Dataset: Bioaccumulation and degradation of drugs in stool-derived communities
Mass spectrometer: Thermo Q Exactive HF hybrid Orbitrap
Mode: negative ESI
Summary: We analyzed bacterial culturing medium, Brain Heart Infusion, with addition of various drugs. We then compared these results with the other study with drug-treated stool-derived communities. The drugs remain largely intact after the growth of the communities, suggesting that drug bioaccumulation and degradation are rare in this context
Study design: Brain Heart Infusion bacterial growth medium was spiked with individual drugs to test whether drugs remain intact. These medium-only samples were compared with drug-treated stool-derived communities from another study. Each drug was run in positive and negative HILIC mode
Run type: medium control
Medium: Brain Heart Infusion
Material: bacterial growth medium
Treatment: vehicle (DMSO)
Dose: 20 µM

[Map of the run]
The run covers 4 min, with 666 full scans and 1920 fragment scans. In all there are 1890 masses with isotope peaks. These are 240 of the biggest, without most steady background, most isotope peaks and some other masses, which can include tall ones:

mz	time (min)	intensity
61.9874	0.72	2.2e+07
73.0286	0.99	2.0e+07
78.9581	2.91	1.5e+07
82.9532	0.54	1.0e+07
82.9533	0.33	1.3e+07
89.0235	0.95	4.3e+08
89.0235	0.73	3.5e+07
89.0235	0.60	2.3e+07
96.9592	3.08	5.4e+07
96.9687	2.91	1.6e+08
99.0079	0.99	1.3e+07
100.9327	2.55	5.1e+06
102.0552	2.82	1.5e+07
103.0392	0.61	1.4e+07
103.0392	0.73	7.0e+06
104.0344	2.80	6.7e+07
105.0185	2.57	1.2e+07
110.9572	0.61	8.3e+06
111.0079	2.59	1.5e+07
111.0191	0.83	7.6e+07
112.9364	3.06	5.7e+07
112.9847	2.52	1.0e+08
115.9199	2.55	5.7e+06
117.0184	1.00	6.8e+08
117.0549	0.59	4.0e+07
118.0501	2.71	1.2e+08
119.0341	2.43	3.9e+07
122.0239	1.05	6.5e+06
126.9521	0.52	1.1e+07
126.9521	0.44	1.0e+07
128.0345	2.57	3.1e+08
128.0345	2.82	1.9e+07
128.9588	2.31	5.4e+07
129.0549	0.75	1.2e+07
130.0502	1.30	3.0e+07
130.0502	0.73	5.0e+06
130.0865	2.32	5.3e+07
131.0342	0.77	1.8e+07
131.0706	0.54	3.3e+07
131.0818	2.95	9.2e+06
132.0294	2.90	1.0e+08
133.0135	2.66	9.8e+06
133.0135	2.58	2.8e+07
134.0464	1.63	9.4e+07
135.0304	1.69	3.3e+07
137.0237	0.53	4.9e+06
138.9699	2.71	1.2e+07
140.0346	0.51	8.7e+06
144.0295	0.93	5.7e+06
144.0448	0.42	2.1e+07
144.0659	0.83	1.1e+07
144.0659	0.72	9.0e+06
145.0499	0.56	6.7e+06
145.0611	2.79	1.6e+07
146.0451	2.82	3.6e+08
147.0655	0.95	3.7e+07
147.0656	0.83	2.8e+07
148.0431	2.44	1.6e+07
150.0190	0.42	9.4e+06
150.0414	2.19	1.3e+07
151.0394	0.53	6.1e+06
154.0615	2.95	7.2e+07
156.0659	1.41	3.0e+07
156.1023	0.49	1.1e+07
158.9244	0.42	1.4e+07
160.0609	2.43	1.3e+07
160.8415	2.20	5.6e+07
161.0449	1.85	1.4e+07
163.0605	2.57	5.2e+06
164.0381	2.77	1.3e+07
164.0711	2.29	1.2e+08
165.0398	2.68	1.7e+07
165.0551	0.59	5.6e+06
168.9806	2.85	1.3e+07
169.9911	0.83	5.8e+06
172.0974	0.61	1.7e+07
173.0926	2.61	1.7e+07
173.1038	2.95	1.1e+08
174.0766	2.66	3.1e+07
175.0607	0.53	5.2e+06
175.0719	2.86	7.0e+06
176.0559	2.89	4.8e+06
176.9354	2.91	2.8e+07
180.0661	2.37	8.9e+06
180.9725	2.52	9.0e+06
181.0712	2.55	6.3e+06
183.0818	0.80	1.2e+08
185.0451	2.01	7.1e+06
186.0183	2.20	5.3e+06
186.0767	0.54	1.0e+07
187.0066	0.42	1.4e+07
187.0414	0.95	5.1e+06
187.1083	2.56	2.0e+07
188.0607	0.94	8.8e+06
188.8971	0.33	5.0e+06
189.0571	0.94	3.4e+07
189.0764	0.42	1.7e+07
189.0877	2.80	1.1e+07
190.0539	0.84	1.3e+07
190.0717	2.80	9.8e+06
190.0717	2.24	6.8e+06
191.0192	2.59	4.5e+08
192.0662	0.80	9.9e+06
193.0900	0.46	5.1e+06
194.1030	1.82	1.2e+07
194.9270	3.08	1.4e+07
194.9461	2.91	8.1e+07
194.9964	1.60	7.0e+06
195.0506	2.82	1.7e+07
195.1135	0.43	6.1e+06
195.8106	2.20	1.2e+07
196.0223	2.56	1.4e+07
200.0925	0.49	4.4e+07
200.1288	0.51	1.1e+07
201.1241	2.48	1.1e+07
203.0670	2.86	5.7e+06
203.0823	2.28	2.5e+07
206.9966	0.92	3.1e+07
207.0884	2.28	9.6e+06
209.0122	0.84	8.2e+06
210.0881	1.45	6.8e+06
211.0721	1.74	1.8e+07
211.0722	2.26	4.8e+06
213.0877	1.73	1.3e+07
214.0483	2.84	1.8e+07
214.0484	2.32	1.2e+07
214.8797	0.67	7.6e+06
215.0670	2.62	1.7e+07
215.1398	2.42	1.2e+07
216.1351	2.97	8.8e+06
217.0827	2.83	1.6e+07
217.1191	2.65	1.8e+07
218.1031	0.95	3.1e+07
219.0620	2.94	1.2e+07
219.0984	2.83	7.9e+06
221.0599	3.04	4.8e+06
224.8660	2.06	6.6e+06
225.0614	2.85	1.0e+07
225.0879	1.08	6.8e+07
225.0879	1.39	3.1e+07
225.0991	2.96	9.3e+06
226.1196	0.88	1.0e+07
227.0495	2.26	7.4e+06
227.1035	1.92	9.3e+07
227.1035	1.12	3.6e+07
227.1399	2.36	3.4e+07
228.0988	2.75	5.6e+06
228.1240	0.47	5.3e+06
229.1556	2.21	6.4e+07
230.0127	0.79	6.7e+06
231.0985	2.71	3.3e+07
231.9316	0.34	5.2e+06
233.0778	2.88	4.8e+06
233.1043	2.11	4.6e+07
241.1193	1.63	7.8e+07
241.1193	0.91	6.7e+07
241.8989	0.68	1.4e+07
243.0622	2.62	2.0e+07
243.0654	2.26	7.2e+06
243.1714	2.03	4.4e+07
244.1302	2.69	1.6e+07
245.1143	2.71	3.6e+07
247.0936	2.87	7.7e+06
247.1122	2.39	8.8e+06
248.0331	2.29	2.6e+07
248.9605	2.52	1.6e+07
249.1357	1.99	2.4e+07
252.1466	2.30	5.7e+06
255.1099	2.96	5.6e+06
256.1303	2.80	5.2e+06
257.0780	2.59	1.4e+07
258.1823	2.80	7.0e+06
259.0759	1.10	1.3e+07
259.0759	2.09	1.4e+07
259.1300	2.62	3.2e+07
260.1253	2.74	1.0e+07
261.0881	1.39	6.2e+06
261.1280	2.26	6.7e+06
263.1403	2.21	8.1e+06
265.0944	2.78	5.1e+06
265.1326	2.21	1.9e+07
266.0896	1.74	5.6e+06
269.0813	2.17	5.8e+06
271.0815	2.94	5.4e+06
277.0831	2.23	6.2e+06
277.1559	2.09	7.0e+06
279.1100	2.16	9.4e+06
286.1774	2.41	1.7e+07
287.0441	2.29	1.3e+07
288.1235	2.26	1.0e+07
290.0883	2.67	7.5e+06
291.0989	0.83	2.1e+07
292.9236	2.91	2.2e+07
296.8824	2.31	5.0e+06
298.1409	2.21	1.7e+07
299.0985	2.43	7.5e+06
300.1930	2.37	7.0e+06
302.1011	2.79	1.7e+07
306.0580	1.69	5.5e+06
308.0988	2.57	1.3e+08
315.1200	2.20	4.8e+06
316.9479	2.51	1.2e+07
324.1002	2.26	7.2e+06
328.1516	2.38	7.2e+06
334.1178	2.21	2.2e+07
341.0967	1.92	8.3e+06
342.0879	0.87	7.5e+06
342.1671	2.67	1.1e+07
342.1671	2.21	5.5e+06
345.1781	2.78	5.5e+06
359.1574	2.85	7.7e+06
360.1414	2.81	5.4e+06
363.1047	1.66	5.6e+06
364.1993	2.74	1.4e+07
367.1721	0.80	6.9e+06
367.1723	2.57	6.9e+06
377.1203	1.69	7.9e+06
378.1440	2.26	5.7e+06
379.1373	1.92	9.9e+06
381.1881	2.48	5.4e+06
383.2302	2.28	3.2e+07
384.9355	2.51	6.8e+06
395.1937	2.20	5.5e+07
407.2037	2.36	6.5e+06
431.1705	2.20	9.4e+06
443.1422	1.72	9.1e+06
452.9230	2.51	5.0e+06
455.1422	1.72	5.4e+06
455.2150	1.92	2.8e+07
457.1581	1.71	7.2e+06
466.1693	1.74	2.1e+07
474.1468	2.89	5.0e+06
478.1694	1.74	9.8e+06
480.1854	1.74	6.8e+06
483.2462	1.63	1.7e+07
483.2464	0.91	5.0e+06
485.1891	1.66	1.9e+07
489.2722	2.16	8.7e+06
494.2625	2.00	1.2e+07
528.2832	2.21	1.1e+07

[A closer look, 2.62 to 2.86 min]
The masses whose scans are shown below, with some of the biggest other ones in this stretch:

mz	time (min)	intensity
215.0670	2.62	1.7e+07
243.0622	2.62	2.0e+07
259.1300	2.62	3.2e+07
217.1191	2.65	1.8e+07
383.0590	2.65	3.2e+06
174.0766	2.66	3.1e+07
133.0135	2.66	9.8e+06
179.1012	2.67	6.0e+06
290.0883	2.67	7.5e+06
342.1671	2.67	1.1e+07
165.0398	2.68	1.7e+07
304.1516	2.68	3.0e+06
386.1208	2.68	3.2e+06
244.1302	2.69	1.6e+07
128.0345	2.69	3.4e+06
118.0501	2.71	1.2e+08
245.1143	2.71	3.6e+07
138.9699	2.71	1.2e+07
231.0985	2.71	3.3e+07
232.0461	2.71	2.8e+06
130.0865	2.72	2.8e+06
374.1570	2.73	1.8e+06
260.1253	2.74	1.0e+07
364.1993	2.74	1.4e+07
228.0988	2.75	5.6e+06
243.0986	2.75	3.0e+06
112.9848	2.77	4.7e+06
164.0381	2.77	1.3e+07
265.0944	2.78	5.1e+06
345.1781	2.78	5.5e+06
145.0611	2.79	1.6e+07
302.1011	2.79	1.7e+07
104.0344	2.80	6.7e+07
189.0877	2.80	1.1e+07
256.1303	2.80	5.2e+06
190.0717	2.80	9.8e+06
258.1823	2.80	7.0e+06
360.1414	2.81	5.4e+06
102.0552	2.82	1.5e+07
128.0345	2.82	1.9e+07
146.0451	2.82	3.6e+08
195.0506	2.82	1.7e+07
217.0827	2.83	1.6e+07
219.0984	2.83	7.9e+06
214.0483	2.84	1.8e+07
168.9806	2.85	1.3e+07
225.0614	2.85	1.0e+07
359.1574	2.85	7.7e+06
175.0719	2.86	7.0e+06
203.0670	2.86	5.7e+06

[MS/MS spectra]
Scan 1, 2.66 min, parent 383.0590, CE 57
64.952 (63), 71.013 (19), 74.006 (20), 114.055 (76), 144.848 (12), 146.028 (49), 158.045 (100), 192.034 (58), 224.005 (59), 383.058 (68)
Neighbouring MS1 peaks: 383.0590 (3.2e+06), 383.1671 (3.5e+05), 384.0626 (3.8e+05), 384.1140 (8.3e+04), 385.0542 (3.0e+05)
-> Tentative composition C12H19N2O8S2-. (p = 0.83).
Assigned peaks:
383.058 precursor
224.005 C6H10NO4S2- (C6H9NO4 lost)
192.034 C6H10NO4S- (C6H9NO4S lost)
158.045 C6H8NO4-
146.028 C5H8NO2S-
114.055 C5H8NO2-
74.006 C2H4NS-
71.013 C3H3O2-
64.952 HS2-

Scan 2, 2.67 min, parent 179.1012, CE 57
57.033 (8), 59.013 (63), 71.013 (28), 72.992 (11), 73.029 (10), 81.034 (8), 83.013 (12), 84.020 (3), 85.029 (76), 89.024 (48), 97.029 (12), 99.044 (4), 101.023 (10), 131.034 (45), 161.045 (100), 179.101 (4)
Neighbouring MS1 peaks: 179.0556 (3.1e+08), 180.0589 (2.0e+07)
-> By mass alone: 89.024 C3H5O3-, 73.029 C3H5O2-, 59.013 C2H3O2-, 57.033 C3H5O-. The spectrum may be mixed.

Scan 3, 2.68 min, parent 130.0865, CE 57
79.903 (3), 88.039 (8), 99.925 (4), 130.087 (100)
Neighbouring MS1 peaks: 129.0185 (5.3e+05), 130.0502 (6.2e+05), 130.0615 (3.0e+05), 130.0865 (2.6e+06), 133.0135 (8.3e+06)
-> C6H12NO2-; most likely C6H13NO2 as [M-H]-. No structure assigned. (p = 0.72).
Assigned peaks:
130.087 precursor
88.039 C3H6NO2- (C3H6 lost)

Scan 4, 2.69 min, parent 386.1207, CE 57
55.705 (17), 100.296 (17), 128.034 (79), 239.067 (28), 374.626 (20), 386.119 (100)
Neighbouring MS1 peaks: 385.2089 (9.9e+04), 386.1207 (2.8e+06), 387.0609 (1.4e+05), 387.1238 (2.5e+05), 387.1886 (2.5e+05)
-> Tentative composition C15H20N3O9-. (p = 0.81).
Assigned peaks:
386.119 precursor
239.067 C10H11N2O5- (C5H9NO4 lost)
128.034 C5H6NO3-

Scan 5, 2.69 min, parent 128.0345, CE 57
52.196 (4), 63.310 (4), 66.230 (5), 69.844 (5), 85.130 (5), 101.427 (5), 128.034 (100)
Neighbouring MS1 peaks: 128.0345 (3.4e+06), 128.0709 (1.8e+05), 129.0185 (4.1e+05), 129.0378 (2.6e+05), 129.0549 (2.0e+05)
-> Ion formula C5H6NO3-; adduct and structure open. A better scan would help confirm this.

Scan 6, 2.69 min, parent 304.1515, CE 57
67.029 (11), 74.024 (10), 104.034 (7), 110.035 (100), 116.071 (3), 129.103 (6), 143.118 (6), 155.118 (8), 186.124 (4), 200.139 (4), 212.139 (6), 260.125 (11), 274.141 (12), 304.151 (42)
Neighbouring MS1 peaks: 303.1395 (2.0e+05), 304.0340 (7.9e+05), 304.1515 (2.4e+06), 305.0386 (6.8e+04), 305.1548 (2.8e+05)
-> Tentative composition C12H22N3O6-. (p = 0.51).
Assigned peaks:
304.151 precursor
274.141 C11H20N3O5- (CH2O lost)
260.125 C10H18N3O5- (C2H4O lost)
212.139 C10H18N3O2- (C2H4O4 lost)
200.139 C9H18N3O2- (C3H4O4 lost)
186.124 C8H16N3O2- (C4H6O4 lost)
155.118 C8H15N2O- (C4H7NO5 lost)
143.118 C7H15N2O- (C5H7NO5 lost)
129.103 C6H13N2O- (C6H9NO5 lost)
110.035 C4H4N3O- (C8H18O5 lost)
104.034 C3H6NO3-
74.024 C2H4NO2-
67.029 C3H3N2-

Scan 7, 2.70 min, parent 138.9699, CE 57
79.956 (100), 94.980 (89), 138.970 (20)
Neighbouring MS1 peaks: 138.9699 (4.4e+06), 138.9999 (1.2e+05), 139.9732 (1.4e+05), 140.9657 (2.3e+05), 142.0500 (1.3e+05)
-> [M-H]- of C2H4O5S, probably Sulfoacetic acid, O=C(O)CS(=O)(=O)O. (p = 0.80). Class: Organic sulfonic acids and derivatives.
Assigned peaks:
138.970 precursor
94.980 CH3O3S- (CO2 lost)
Chance of each structure for C2H4O5S [M-H]-:
Sulfoacetic acid, O=C(O)CS(=O)(=O)O, p=80%
something else, p=20%

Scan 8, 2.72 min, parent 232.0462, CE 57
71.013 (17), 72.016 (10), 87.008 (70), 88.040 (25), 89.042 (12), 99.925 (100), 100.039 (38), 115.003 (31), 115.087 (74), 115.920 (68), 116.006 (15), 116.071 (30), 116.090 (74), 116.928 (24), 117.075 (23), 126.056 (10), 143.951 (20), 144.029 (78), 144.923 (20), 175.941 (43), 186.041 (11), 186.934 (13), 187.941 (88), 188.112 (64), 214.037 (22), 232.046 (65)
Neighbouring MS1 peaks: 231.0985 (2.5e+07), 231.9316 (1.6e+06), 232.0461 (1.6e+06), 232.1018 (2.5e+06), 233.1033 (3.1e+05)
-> Ion formula C8H10NO7-; adduct and structure open. The spectrum may be mixed.

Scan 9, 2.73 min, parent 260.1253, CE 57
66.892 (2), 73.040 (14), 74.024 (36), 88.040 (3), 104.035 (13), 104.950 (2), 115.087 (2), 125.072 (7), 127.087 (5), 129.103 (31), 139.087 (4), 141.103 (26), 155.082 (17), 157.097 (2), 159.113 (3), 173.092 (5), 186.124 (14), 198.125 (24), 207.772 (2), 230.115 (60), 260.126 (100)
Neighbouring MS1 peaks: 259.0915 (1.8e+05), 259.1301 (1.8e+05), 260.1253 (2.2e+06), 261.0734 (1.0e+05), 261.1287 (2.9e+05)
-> Neutral losses: CH2O to 230.115, C2H2O3 to 186.124. Candidate ion formulas, none certain: C10H18N3O5-, score 0.65. Top candidate: [M-H]- of C10H19N3O5. Assuming C10H18N3O5-: peaks explained: 230.115 C9H16N3O4-, 198.125 C9H16N3O2-, 186.124 C8H16N3O2-, 173.092 C7H13N2O3-, 159.113 C7H15N2O2-, 155.082 C7H11N2O2-, 141.103 C7H13N2O-, 139.087 C7H11N2O-, 129.103 C6H13N2O-, 127.087 C6H11N2O-, 125.072 C6H9N2O-, 115.087 C5H11N2O-, 104.035 C3H6NO3-, 88.040 C3H6NO2-, 74.024 C2H4NO2-, 73.040 C2H5N2O-.

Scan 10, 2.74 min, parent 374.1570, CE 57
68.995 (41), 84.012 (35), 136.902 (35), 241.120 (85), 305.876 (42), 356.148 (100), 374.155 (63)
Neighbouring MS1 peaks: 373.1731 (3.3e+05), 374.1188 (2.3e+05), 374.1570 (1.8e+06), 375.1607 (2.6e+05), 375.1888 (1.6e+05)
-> Ion formula C15H24N3O8-; adduct and structure open. A better scan would help confirm this.

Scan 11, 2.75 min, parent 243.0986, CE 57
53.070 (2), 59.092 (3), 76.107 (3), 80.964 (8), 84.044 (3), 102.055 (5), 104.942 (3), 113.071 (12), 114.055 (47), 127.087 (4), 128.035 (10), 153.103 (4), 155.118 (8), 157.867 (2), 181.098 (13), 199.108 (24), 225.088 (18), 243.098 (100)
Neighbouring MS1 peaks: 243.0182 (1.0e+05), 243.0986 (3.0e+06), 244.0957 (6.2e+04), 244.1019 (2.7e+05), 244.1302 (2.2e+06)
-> [M-H]- of C10H16N2O5; a weak lead is Prolylglutamic acid, O=C(O)CCC(NC(=O)C1CCCN1)C(=O)O or something close to it. (p = 0.60).
Assigned peaks:
243.098 precursor
225.088 C10H13N2O4- (H2O lost)
199.108 C9H15N2O3- (CO2 lost)
181.098 C9H13N2O2- (CH2O3 lost)
155.118 C8H15N2O- (C2O4 lost)
153.103 C8H13N2O- (C2H2O4 lost)
128.035 C5H6NO3- (C5H9NO2 lost)
127.087 C6H11N2O- (C4H4O4 lost)
114.055 C5H8NO2- (C5H7NO3 lost)
113.071 C5H9N2O- (C5H6O4 lost)
102.055 C4H8NO2- (C6H7NO3 lost)
84.044 C4H6NO- (C6H9NO4 lost)

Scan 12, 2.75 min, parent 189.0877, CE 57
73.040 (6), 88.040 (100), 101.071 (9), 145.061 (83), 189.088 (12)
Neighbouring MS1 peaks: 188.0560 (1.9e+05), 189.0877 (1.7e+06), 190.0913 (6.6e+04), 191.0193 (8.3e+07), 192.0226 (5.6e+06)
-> [M-H]- of C7H14N2O4; a weak lead is H-thr-ala-oh, CC(NC(=O)C(N)C(C)O)C(=O)O or something close to it. (p = 0.57). Class: Carboxylic acids and derivatives.
Assigned peaks:
189.088 precursor
145.061 C5H9N2O3- (C2H4O lost)
101.071 C4H9N2O- (C3H4O3 lost)
88.040 C3H6NO2- (C4H7NO2 lost)
73.040 C2H5N2O- (C5H8O3 lost)

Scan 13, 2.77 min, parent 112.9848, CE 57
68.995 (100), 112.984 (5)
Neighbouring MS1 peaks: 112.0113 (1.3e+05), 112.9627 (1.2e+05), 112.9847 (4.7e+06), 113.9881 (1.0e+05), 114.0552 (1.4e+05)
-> [M-H]- of C2HF3O2, probably Trifluoroacetic acid, O=C(O)C(F)(F)F. A better scan would help confirm this. (p = 0.78).
Assigned peaks:
112.984 precursor
68.995 CF3- (CO2 lost)
Chance of each structure for C2HF3O2 [M-H]-:
Trifluoroacetic acid, O=C(O)C(F)(F)F, p=78%
something else, p=22%

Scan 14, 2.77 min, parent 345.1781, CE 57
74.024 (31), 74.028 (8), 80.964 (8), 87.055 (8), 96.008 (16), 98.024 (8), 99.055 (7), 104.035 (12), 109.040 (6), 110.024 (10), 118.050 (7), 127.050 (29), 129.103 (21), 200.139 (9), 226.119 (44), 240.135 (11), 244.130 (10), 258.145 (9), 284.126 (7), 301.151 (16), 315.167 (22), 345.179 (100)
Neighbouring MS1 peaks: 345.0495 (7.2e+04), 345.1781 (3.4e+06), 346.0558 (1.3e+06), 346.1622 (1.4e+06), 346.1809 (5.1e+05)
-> Probably not a sample metabolite as such: magnesium adduct ion, MgC18H27NO4-. (p = 0.54)

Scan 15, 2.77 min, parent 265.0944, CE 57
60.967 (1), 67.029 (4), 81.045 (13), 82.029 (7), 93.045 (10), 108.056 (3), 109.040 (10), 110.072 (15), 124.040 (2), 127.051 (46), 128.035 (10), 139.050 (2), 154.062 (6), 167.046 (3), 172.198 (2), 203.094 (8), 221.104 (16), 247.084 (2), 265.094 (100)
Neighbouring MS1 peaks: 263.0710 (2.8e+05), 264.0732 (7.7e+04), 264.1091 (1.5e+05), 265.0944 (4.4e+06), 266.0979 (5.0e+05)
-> [M-H]- of C11H14N4O4; probably O=C1CCC(C(=O)NC(Cc2cnc[nH]2)C(=O)O)N1 or a near isomer. (p = 0.71). Class: Carboxylic acids and derivatives.
Assigned peaks:
265.094 precursor
247.084 C11H11N4O3- (H2O lost)
221.104 C10H13N4O2- (CO2 lost)
203.094 C10H11N4O- (CH2O3 lost)
167.046 C7H7N2O3- (C4H6N2O lost)
154.062 C6H8N3O2- (C5H5NO2 lost)
139.050 C6H7N2O2- (C5H6N2O2 lost)
128.035 C5H6NO3- (C6H7N3O lost)
127.051 C5H7N2O2- (C6H6N2O2 lost)
124.040 C6H6NO2- (C5H7N3O2 lost)
110.072 C5H8N3- (C6H5NO4 lost)
109.040 C5H5N2O- (C6H8N2O3 lost)
108.056 C5H6N3- (C6H7NO4 lost)
93.045 C5H5N2- (C6H8N2O4 lost)
82.029 C4H4NO- (C7H9N3O3 lost)
81.045 C4H5N2- (C7H8N2O4 lost)
67.029 C3H3N2- (C8H10N2O4 lost)

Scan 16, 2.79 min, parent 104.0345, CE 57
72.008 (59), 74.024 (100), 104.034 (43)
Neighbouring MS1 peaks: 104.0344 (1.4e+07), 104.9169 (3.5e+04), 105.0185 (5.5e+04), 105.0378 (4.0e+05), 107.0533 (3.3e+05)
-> [M-H]- of C3H7NO3, probably SERINE, NC(CO)C(=O)O. A better scan would help confirm this. (p = 0.86).
Assigned peaks:
104.034 precursor
74.024 C2H4NO2- glycinate
72.008 C2H2NO2- (CH4O lost)
Chance of each structure for C3H7NO3 [M-H]-:
SERINE, NC(CO)C(=O)O, p=86%
something else, p=14%

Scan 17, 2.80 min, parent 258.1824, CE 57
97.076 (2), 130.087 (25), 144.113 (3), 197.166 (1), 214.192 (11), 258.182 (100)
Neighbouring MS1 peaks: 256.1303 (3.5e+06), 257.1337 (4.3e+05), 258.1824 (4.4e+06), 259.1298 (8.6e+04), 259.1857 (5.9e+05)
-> [M-H]- of C12H25N3O3; probably H-Lys-Leu-OH, CC(C)CC(NC(=O)C(N)CCCCN)C(=O)O or a near isomer. (p = 0.72). Class: Carboxylic acids and derivatives.
Assigned peaks:
258.182 precursor
214.192 C11H24N3O- (CO2 lost)
197.166 C11H21N2O- (CH3NO2 lost)
144.113 C6H14N3O- (C6H10O2 lost)
130.087 C6H12NO2- (C6H12N2O lost)
97.076 C5H9N2- (C7H15NO3 lost)
Chance of each structure for C12H25N3O3 [M-H]-:
H-Lys-Leu-OH, CC(C)CC(NC(=O)C(N)CCCCN)C(=O)O, p=38%
Lysyl-Isoleucine, CCC(C)C(NC(=O)C(N)CCCCN)C(=O)O, p=14%
something else, p=48%

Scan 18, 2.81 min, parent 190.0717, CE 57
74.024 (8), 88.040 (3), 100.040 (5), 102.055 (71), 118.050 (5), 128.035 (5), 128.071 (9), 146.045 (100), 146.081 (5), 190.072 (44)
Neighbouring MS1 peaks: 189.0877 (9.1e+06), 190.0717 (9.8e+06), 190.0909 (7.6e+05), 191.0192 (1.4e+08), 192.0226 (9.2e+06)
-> [M-H]- of C7H13NO5; best candidate, uncertain: N-lactoylthreonine, CC(O)C(=O)NC(C(=O)O)C(C)O. (p = 0.65).
Assigned peaks:
190.072 precursor
146.081 C6H12NO3- (CO2 lost)
146.045 C5H8NO4- (C2H4O lost)
128.071 C6H10NO2- (CH2O3 lost)
128.035 C5H6NO3- (C2H6O2 lost)
118.050 C4H8NO3- (C3H4O2 lost)
102.055 C4H8NO2- (C3H4O3 lost)
100.040 C4H6NO2- (C3H6O3 lost)
74.024 C2H4NO2- (C5H8O3 lost)
Chance of each structure for C7H13NO5 [M-H]-:
N-lactoylthreonine, CC(O)C(=O)NC(C(=O)O)C(C)O, p=65%
something else, p=35%

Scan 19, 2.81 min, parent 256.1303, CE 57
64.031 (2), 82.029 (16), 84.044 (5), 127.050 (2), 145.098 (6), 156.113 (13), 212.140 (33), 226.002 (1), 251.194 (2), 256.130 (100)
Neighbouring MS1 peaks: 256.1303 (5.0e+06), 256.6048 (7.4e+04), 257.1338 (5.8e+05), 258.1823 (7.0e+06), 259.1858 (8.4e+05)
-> [M-H]- of C11H19N3O4; probably PyroGlu-Lys, NCCCCC(NC(=O)C1CCC(=O)N1)C(=O)O or a near isomer. (p = 0.70).
Assigned peaks:
256.130 precursor
212.140 C10H18N3O2- (CO2 lost)
156.113 C7H14N3O- (C4H4O3 lost)
145.098 C6H13N2O2- (C5H5NO2 lost)
127.050 C5H7N2O2- (C6H11NO2 lost)
84.044 C4H6NO- (C7H12N2O3 lost)
82.029 C4H4NO- (C7H14N2O3 lost)

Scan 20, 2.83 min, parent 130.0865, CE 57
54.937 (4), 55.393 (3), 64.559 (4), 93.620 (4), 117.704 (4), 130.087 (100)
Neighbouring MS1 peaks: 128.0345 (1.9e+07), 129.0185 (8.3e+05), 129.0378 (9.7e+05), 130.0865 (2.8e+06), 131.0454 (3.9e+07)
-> Ion formula C6H12NO2-; adduct and structure open. May be an in-source fragment.

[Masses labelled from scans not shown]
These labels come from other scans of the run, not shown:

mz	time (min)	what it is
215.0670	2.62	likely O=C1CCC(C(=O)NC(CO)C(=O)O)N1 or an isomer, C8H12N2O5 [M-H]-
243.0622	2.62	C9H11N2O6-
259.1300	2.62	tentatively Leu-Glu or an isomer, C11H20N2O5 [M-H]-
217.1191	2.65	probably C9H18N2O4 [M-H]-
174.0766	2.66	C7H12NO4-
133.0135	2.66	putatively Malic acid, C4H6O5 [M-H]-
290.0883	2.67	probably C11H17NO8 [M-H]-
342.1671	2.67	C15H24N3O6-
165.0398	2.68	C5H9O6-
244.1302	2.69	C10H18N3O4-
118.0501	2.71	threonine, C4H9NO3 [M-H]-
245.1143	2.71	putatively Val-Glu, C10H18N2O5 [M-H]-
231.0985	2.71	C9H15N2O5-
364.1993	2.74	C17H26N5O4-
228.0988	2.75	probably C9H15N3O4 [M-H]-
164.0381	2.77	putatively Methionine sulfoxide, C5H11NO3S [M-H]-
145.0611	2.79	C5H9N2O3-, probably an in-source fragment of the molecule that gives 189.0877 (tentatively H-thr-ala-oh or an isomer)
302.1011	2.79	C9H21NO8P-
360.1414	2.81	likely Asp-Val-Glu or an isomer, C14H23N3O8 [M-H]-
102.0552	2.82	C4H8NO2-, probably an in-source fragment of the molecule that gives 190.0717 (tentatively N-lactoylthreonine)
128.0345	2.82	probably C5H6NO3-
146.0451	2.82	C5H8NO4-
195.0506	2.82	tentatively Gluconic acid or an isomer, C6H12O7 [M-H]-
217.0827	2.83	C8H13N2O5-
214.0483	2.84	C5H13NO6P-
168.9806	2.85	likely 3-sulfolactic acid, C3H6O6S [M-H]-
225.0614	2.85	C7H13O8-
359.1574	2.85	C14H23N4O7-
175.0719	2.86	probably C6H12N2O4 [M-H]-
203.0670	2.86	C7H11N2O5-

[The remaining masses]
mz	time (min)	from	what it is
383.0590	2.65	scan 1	tentatively C12H19N2O8S2-
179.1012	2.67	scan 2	unknown
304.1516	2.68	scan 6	tentatively C12H22N3O6-
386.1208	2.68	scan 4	tentatively C15H20N3O9-
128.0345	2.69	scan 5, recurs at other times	probably C5H6NO3- (perhaps background, or a peak's tail)
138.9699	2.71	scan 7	likely Sulfoacetic acid, C2H4O5S [M-H]-
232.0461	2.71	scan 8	probably C8H10NO7- (the spectrum may be mixed)
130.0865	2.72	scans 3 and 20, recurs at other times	probably C6H13NO2 [M-H]- (perhaps background, or a peak's tail)
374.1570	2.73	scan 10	probably C15H24N3O8-
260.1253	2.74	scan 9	unknown
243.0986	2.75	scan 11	tentatively Prolylglutamic acid or an isomer, C10H16N2O5 [M-H]-
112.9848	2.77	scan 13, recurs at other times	likely Trifluoroacetic acid, C2HF3O2 [M-H]-, usually a lab contaminant (perhaps background, or a peak's tail)
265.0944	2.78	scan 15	likely O=C1CCC(C(=O)NC(Cc2cnc[nH]2)C(=O)O)N1 or an isomer, C11H14N4O4 [M-H]-
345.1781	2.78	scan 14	probably a magnesium adduct ion
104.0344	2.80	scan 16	likely SERINE, C3H7NO3 [M-H]-
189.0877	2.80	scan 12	tentatively H-thr-ala-oh or an isomer, C7H14N2O4 [M-H]-
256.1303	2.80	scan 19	likely PyroGlu-Lys or an isomer, C11H19N3O4 [M-H]-
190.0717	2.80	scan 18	tentatively N-lactoylthreonine, C7H13NO5 [M-H]-
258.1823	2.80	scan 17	likely H-Lys-Leu-OH or an isomer, C12H25N3O3 [M-H]-
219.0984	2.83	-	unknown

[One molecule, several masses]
- At 2.80 min, 2 masses probably come from one molecule, tentatively H-thr-ala-oh or an isomer (C7H14N2O4): 189.0877 [M-H]- and 145.0611 fragment.
- At 2.80 min, 2 masses probably come from one molecule, tentatively N-lactoylthreonine (C7H13NO5): 190.0717 [M-H]- and 102.0552 fragment.